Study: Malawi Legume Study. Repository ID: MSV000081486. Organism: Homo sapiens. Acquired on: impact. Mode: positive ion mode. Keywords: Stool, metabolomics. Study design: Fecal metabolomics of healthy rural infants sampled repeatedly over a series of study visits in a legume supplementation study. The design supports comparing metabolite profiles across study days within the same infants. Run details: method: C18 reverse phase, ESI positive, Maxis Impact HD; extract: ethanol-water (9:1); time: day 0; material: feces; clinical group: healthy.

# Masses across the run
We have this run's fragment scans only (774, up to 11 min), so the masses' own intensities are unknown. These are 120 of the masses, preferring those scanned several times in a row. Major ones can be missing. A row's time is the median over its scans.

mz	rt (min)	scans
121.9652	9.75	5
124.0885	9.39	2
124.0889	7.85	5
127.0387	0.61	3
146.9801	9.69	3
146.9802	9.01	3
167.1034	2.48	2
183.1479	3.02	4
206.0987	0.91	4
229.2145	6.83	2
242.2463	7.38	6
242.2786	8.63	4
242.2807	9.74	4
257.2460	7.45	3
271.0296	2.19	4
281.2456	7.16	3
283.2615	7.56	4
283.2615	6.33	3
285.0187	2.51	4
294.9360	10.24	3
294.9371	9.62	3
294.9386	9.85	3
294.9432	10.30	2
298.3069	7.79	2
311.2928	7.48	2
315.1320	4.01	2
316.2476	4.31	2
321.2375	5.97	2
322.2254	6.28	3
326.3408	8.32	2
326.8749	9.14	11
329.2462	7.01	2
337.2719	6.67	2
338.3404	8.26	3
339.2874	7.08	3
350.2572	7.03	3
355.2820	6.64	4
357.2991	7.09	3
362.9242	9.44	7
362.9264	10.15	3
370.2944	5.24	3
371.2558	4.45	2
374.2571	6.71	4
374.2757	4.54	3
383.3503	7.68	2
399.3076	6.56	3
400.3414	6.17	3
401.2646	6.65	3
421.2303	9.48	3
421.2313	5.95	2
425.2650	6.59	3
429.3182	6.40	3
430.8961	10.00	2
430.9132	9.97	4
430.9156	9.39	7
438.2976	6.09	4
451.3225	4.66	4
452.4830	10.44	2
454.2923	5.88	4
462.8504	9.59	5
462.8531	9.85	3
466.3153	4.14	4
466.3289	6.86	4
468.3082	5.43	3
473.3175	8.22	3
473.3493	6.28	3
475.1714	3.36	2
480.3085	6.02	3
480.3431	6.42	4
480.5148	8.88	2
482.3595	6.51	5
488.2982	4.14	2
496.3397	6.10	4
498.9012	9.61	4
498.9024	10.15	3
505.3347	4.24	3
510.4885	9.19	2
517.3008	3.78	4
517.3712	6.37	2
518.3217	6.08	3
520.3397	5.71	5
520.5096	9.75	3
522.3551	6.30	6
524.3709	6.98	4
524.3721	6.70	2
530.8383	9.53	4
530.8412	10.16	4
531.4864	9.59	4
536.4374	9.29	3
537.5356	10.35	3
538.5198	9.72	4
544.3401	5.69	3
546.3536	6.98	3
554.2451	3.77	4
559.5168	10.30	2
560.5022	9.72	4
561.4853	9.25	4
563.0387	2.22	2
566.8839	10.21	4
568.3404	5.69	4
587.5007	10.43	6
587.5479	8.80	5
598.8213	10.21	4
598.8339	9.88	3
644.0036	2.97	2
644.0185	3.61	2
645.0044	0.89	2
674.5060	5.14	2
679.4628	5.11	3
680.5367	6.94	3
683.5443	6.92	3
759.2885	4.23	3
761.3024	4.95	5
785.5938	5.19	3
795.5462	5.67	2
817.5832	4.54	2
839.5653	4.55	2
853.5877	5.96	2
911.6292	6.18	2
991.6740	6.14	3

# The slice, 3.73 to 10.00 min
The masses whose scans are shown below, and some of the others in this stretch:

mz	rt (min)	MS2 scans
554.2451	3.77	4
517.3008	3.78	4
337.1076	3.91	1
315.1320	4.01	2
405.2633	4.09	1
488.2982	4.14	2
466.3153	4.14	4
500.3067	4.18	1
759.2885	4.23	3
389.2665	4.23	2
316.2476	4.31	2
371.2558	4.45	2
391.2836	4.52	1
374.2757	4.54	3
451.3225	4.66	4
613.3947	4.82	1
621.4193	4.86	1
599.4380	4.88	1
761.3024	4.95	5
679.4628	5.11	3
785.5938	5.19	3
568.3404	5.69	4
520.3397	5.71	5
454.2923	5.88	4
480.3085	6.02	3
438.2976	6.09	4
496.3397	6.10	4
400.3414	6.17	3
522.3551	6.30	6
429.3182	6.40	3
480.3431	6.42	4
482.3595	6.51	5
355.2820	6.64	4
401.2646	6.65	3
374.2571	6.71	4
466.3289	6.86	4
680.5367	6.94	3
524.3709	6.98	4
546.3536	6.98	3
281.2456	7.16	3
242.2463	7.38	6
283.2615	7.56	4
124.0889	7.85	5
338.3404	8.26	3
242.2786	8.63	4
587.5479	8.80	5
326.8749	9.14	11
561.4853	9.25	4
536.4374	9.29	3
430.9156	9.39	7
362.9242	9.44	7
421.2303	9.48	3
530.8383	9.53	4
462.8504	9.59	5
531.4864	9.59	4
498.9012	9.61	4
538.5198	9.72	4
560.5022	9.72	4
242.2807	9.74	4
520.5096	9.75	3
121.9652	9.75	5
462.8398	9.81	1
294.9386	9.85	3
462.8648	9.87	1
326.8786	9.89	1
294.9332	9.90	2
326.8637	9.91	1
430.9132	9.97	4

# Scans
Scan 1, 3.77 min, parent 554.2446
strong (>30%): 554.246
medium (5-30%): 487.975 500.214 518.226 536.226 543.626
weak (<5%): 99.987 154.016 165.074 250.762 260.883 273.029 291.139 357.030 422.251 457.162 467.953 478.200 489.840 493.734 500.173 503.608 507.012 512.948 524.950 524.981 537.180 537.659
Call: Losses from the precursor: 2 H2O to 518.226, 3 H2O to 500.214. No formula scored well. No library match.

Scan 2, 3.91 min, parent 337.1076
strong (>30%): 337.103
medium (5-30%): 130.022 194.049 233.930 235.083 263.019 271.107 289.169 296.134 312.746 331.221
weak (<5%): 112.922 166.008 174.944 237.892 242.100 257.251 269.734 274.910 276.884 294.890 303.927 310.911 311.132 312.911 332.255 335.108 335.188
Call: Best ion formula, uncertain: C18H18NaO5+. Another ion of the same compound would help confirm this.

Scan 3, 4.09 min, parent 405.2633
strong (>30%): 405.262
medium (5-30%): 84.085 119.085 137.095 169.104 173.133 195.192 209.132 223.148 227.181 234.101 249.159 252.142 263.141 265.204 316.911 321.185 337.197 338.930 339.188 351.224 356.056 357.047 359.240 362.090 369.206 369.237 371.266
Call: Best ion formula, uncertain: C24H37O5+.

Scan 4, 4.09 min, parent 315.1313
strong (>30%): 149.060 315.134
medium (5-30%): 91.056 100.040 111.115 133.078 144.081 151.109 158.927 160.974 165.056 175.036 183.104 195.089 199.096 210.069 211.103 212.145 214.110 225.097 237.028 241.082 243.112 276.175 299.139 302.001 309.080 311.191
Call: Best ion formula, uncertain: C15H20N2NaO4+.
Peak formulas, by exact mass:
315.134 = precursor
241.082 = C13H14NaO3+ (loss of C2H6N2O)
199.096 = C10H15O4+ (loss of C5H5N2Na)
195.089 = C11H12N2Na+ (loss of C4H8O4)
175.036 = C8H8NaO3+ (loss of C7H12N2O)
165.056 = C9H9O3+ (loss of C6H11N2NaO)
149.060 = C9H9O2+ (loss of C6H11N2NaO2)
144.081 = C10H10N+ (loss of C5H10NNaO4)
100.040 = C4H6NO2+

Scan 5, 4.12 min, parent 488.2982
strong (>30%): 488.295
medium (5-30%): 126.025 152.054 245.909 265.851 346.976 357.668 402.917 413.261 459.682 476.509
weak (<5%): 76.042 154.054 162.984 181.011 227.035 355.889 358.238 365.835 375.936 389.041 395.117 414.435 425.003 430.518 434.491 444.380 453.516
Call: Best ion formula, uncertain: C26H43NNaO6+.

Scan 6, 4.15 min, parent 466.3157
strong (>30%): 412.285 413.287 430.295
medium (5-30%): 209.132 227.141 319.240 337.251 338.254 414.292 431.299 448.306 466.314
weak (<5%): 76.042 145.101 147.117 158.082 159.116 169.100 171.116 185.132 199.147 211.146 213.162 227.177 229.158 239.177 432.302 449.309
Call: glycocholic acid, C26H43NO6, [M+H]+, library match (level 2). SMILES CC(CCC(=O)NCC(=O)O)C1CCC2C3C(O)CC4CC(O)CCC4(C)C3CC(O)C12C.
Peak formulas, by exact mass:
466.314 = precursor
448.306 = C26H42NO5+ (loss of H2O)
430.295 = C26H40NO4+ (loss of 2 H2O)
412.285 = C26H38NO3+ (loss of 3 H2O)
337.251 = C24H33O+
319.240 = C24H31+
229.158 = C16H21O+
227.141 = C16H19O+
209.132 = C16H17+
199.147 = C15H19+
185.132 = C14H17+
171.116 = C13H15+
169.100 = C13H13+
159.116 = C12H15+
158.082 = C7H12NO3+ from *C(C)CCC(=O)NCC(=O)O

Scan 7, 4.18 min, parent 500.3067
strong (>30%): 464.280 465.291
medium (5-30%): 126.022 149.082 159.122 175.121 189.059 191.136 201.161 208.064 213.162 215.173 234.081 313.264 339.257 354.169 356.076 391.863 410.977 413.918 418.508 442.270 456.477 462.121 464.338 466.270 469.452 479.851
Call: Tentatively Taurodeoxycholic acid, CC(CCC(=O)NCCS(=O)(=O)O)C1CCC2C3CCC4CC(O)CCC4(C)C3CC(O)C12C or a related isomer (C26H45NO6S, [M+H]+). Class: Steroids and steroid derivatives.
Peak formulas, by exact mass:
464.280 = C26H42NO4S+ (loss of 2 H2O)
234.081 = C9H16NO4S+
208.064 = C7H14NO4S+
189.059 = C8H13O3S+
149.082 = C6H13O4+
126.022 = C2H8NO3S+
Ranked candidates for C26H45NO6S [M+H]+:
28% Taurodeoxycholic acid, CC(CCC(=O)NCCS(=O)(=O)O)C1CCC2C3CCC4CC(O)CCC4(C)C3CC(O)C12C
5% Taurochenodeoxycholic acid, CC(CCC(=O)NCCS(=O)(=O)O)C1CCC2C3C(O)CC4CC(O)CCC4(C)C3CCC12C
5% CC(CCC(=O)NCCS(=O)(=O)O)C1CCC2C1C(C)CC1C2C(O)CC2CC(O)CCC21C
62% something else

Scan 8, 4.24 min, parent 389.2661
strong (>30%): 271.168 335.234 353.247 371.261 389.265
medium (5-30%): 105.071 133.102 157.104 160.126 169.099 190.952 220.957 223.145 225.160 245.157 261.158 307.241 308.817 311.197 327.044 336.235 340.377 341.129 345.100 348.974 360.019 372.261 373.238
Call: Losses from the precursor: 2 H2O to 353.247, 3 H2O to 335.234. Low-mass fragments fit 133.102 C10H13+, 105.071 C8H9+. No formula scored well. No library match.

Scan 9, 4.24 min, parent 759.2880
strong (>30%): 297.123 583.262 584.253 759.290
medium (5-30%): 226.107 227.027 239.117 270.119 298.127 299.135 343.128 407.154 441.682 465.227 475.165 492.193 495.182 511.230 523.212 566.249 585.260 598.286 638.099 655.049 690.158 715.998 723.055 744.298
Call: C39H43N4O12+; most likely C39H42N4O12 as [M+H]+. No structure assigned. This scan alone may not settle the call.
Peak formulas, by exact mass:
759.290 = precursor
566.249 = C30H36N3O8+ (loss of C9H7NO4)
495.182 = C31H27O6+
492.193 = C30H26N3O4+
343.128 = C18H19N2O5+
297.123 = C17H17N2O3+
270.119 = C9H20NO8+
239.117 = C15H15N2O+
226.107 = C11H16NO4+

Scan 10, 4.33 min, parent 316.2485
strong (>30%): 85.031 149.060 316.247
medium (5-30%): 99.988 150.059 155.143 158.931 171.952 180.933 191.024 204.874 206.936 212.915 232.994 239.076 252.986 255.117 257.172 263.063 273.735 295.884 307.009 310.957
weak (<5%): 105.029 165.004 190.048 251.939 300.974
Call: Best ion formula, uncertain: C17H34NO4+.

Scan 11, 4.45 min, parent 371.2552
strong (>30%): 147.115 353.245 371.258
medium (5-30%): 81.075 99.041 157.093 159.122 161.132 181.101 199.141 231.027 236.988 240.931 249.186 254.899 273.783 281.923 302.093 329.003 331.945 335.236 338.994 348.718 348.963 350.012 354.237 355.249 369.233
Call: The ion is C24H35O3+. This scan alone may not settle the call. Much of the strong signal is not assigned to this ion.

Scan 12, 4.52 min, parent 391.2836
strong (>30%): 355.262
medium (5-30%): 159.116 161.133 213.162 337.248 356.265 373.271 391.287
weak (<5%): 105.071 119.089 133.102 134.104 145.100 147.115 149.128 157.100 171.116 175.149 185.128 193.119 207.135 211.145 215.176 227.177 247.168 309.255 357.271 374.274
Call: C24H39O4+; most likely C24H38O4 as [M+H]+. No structure assigned. This scan alone may not settle the call.
Peak formulas, by exact mass:
391.287 = precursor
355.262 = C24H35O2+ (loss of 2 H2O)
161.133 = C12H17+
159.116 = C12H15+

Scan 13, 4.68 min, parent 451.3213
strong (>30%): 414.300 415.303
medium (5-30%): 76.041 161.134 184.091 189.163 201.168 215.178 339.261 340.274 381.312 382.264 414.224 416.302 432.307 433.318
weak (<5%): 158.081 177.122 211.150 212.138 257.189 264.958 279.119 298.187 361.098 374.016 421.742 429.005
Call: Best ion formula, uncertain: C26H44NO5+. The selected precursor is its M+1 isotope peak.

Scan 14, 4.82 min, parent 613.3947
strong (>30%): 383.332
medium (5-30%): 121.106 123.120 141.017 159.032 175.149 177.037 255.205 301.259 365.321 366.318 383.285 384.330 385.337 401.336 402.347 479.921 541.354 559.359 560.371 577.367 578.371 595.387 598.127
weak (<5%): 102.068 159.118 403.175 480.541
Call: C33H57O10+; most likely C33H56O10 as [M+H]+. No structure assigned. This scan alone may not settle the call.
Peak formulas, by exact mass:
595.387 = C33H55O9+ (loss of H2O)
559.359 = C33H51O7+ (loss of 3 H2O)
541.354 = C33H49O6+
383.332 = C27H43O+
175.149 = C13H19+
141.017 = C6H5O4+
Ranked candidates for C33H56O10 [M+H]+:
18% cholestane-3,7,12,25-tetrol-3-glucuronide, CC(CCCC(C)(C)O)C1CCC2C3C(O)CC4CC(OC5OC(C(=O)O)C(O)C(O)C5O)CCC4(C)C3CC(O)C12C
3% CC(CO)CCCC(C)C1CCC2C3C(O)CC4CC(OC5OC(C(=O)O)C(O)C(O)C5O)CCC4(C)C3CC(O)C12C (in silico)
79% something else

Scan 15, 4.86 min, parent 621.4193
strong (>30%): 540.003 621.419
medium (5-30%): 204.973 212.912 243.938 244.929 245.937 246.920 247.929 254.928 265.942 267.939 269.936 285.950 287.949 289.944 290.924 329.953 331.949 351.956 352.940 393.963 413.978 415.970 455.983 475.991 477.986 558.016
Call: The ion is C30H62NaO11+. Another ion of the same compound would help confirm this. Much of the strong signal is not assigned to this ion.

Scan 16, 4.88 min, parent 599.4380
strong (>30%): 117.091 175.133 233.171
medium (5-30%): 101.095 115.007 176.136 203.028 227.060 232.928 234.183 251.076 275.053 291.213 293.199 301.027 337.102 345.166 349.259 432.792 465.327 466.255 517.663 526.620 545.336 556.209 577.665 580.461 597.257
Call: Tentatively PPG (10), CC(O)COC(C)COC(C)COC(C)COC(C)COC(C)COC(C)COC(C)COC(C)COC(C)CO (C30H62O11, [M+H]+).
Peak formulas, by exact mass:
349.259 = C18H37O6+
291.213 = C22H27+
251.076 = C9H15O8+
175.133 = C9H19O3+
117.091 = C6H13O2+
101.095 = C6H13O+
Ranked candidates for C30H62O11 [M+H]+:
53% PPG (10), CC(O)COC(C)COC(C)COC(C)COC(C)COC(C)COC(C)COC(C)COC(C)COC(C)CO
18% CC(O)COC(C)COC(C)COC(C)COC(C)COCC(C)OCC(C)OCC(C)OCC(C)OCC(C)O
29% something else

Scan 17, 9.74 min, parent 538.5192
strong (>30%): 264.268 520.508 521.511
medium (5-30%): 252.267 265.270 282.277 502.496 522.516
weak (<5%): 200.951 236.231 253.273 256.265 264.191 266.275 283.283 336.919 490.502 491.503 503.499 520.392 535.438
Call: Cer 18:1;O2/16:0, C34H67NO3, [M+H]+; ceramide by its class-specific fragments.
Peak formulas, by exact mass:
520.508 = C34H66NO2+ (loss of H2O)
502.496 = C34H64NO+ (loss of 2 H2O)
282.277 = C18H36NO+
264.268 = C18H34N+
252.267 = C17H34N+

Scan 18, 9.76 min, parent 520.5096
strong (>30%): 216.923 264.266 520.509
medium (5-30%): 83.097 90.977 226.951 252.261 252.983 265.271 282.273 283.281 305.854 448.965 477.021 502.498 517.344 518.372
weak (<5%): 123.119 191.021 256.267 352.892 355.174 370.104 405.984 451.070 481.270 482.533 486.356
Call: Comes out with scan 17, and the two masses fit one molecule, C34H67NO3, as [M+H]+ there and [M+H-H2O]+ here. That would make the ion C34H66NO2+.

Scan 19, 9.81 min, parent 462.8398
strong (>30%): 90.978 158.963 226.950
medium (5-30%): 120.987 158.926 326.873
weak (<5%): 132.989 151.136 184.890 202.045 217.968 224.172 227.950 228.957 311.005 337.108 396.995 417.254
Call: Likely inorganic or metal-containing ion.

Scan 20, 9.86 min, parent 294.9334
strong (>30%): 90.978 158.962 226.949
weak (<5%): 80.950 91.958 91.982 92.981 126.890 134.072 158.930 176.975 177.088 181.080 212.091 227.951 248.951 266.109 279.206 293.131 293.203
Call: Likely inorganic or metal-containing ion.

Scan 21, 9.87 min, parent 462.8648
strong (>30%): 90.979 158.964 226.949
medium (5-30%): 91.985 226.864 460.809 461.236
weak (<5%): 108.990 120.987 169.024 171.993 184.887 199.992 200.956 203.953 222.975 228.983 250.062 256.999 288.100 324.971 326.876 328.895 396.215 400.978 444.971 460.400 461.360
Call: Likely inorganic or metal-containing ion.

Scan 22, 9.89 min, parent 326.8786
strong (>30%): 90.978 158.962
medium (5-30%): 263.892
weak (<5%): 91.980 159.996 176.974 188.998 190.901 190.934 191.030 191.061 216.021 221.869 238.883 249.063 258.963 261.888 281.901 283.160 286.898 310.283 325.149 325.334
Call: Likely salt cluster ion: C2H6O6Cl2Na4K+.

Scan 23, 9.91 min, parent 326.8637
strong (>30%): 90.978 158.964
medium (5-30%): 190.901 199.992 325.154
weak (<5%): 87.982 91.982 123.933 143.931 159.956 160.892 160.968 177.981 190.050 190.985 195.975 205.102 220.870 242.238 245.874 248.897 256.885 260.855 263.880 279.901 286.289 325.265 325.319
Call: Likely inorganic or metal-containing ion.

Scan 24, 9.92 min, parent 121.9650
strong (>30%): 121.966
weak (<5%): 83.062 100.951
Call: Likely inorganic or metal-containing ion. This scan alone may not settle the call.

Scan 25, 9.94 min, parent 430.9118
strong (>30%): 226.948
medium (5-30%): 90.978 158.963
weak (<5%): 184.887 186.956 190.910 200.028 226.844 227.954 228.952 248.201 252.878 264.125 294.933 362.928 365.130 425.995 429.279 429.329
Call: Likely salt cluster ion.

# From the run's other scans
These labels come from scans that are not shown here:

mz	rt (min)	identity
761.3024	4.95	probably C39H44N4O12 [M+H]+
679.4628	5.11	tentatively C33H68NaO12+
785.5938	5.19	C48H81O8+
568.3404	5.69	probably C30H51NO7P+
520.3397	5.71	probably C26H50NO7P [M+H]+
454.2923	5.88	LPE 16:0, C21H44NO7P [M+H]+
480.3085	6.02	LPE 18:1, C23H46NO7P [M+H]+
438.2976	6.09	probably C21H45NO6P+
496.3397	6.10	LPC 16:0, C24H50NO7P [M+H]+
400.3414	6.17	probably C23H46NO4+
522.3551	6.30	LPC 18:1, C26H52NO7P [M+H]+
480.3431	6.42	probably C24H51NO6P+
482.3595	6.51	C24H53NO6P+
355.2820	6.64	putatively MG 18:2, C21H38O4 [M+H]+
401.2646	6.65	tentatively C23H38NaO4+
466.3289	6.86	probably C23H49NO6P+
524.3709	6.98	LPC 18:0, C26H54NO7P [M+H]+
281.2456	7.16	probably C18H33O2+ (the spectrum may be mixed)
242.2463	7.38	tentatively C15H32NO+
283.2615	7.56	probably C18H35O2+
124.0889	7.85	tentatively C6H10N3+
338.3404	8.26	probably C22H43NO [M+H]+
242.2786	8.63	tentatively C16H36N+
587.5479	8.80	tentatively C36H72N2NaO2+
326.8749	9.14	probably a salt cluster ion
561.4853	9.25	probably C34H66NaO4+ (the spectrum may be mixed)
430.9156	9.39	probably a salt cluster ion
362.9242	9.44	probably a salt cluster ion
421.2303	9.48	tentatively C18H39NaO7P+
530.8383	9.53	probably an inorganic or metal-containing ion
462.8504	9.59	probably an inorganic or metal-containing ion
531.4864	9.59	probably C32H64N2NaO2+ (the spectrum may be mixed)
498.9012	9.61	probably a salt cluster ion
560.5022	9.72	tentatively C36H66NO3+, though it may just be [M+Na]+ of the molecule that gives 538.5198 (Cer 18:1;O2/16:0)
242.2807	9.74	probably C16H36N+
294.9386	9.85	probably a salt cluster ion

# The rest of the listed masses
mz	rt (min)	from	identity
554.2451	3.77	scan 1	no label
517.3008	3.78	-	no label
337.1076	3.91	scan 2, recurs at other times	tentatively C18H18NaO5+ (perhaps background, or a peak's tail)
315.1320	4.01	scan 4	tentatively C15H20N2NaO4+
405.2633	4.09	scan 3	tentatively C24H37O5+
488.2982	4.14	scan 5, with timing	probably [M+Na]+ of the molecule that gives 466.3153 (putatively glycocholic acid)
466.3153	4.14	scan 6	putatively glycocholic acid, C26H43NO6 [M+H]+
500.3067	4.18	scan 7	tentatively Taurodeoxycholic acid or an isomer, C26H45NO6S [M+H]+
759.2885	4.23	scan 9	probably C39H42N4O12 [M+H]+
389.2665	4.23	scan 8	no label
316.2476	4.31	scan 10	tentatively C17H34NO4+
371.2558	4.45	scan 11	probably C24H35O3+ (the spectrum may be mixed)
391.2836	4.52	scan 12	probably C24H38O4 [M+H]+
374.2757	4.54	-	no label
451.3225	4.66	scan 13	perhaps an isotope peak of C26H44NO5+
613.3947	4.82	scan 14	probably C33H56O10 [M+H]+
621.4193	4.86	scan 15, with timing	probably [M+Na]+ of the molecule that gives 599.4380 (tentatively PPG (10)), usually a lab contaminant
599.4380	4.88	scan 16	tentatively PPG (10), C30H62O11 [M+H]+, usually a lab contaminant
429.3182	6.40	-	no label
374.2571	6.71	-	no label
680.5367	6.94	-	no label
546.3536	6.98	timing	probably [M+Na]+ of the molecule that gives 524.3709 (LPC 18:0)
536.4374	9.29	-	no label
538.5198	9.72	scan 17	Cer 18:1;O2/16:0, C34H67NO3 [M+H]+
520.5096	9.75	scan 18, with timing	probably [M+H-H2O]+ of the molecule that gives 538.5198 (Cer 18:1;O2/16:0)
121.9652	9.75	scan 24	probably an inorganic or metal-containing ion
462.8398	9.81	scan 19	probably an inorganic or metal-containing ion
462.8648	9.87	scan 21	probably an inorganic or metal-containing ion
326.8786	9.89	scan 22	probably a salt cluster ion
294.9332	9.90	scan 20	probably an inorganic or metal-containing ion
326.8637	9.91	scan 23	probably an inorganic or metal-containing ion
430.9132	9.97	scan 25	probably a salt cluster ion

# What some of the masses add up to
- At 4.14 min, 2 masses probably come from one molecule, putatively glycocholic acid (C26H43NO6): 466.3153 [M+H]+ and 488.2982 [M+Na]+.
- At 4.88 min, 2 masses probably come from one molecule, tentatively PPG (10) (C30H62O11), usually a lab contaminant: 599.4380 [M+H]+ and 621.4193 [M+Na]+.
- At 6.98 min, 2 masses probably come from one molecule, LPC 18:0 (C26H54NO7P): 524.3709 [M+H]+ and 546.3536 [M+Na]+.
- At 9.72 min, 2 masses probably come from one molecule, Cer 18:1;O2/16:0 (C34H67NO3): 538.5198 [M+H]+ and 520.5096 [M+H-H2O]+.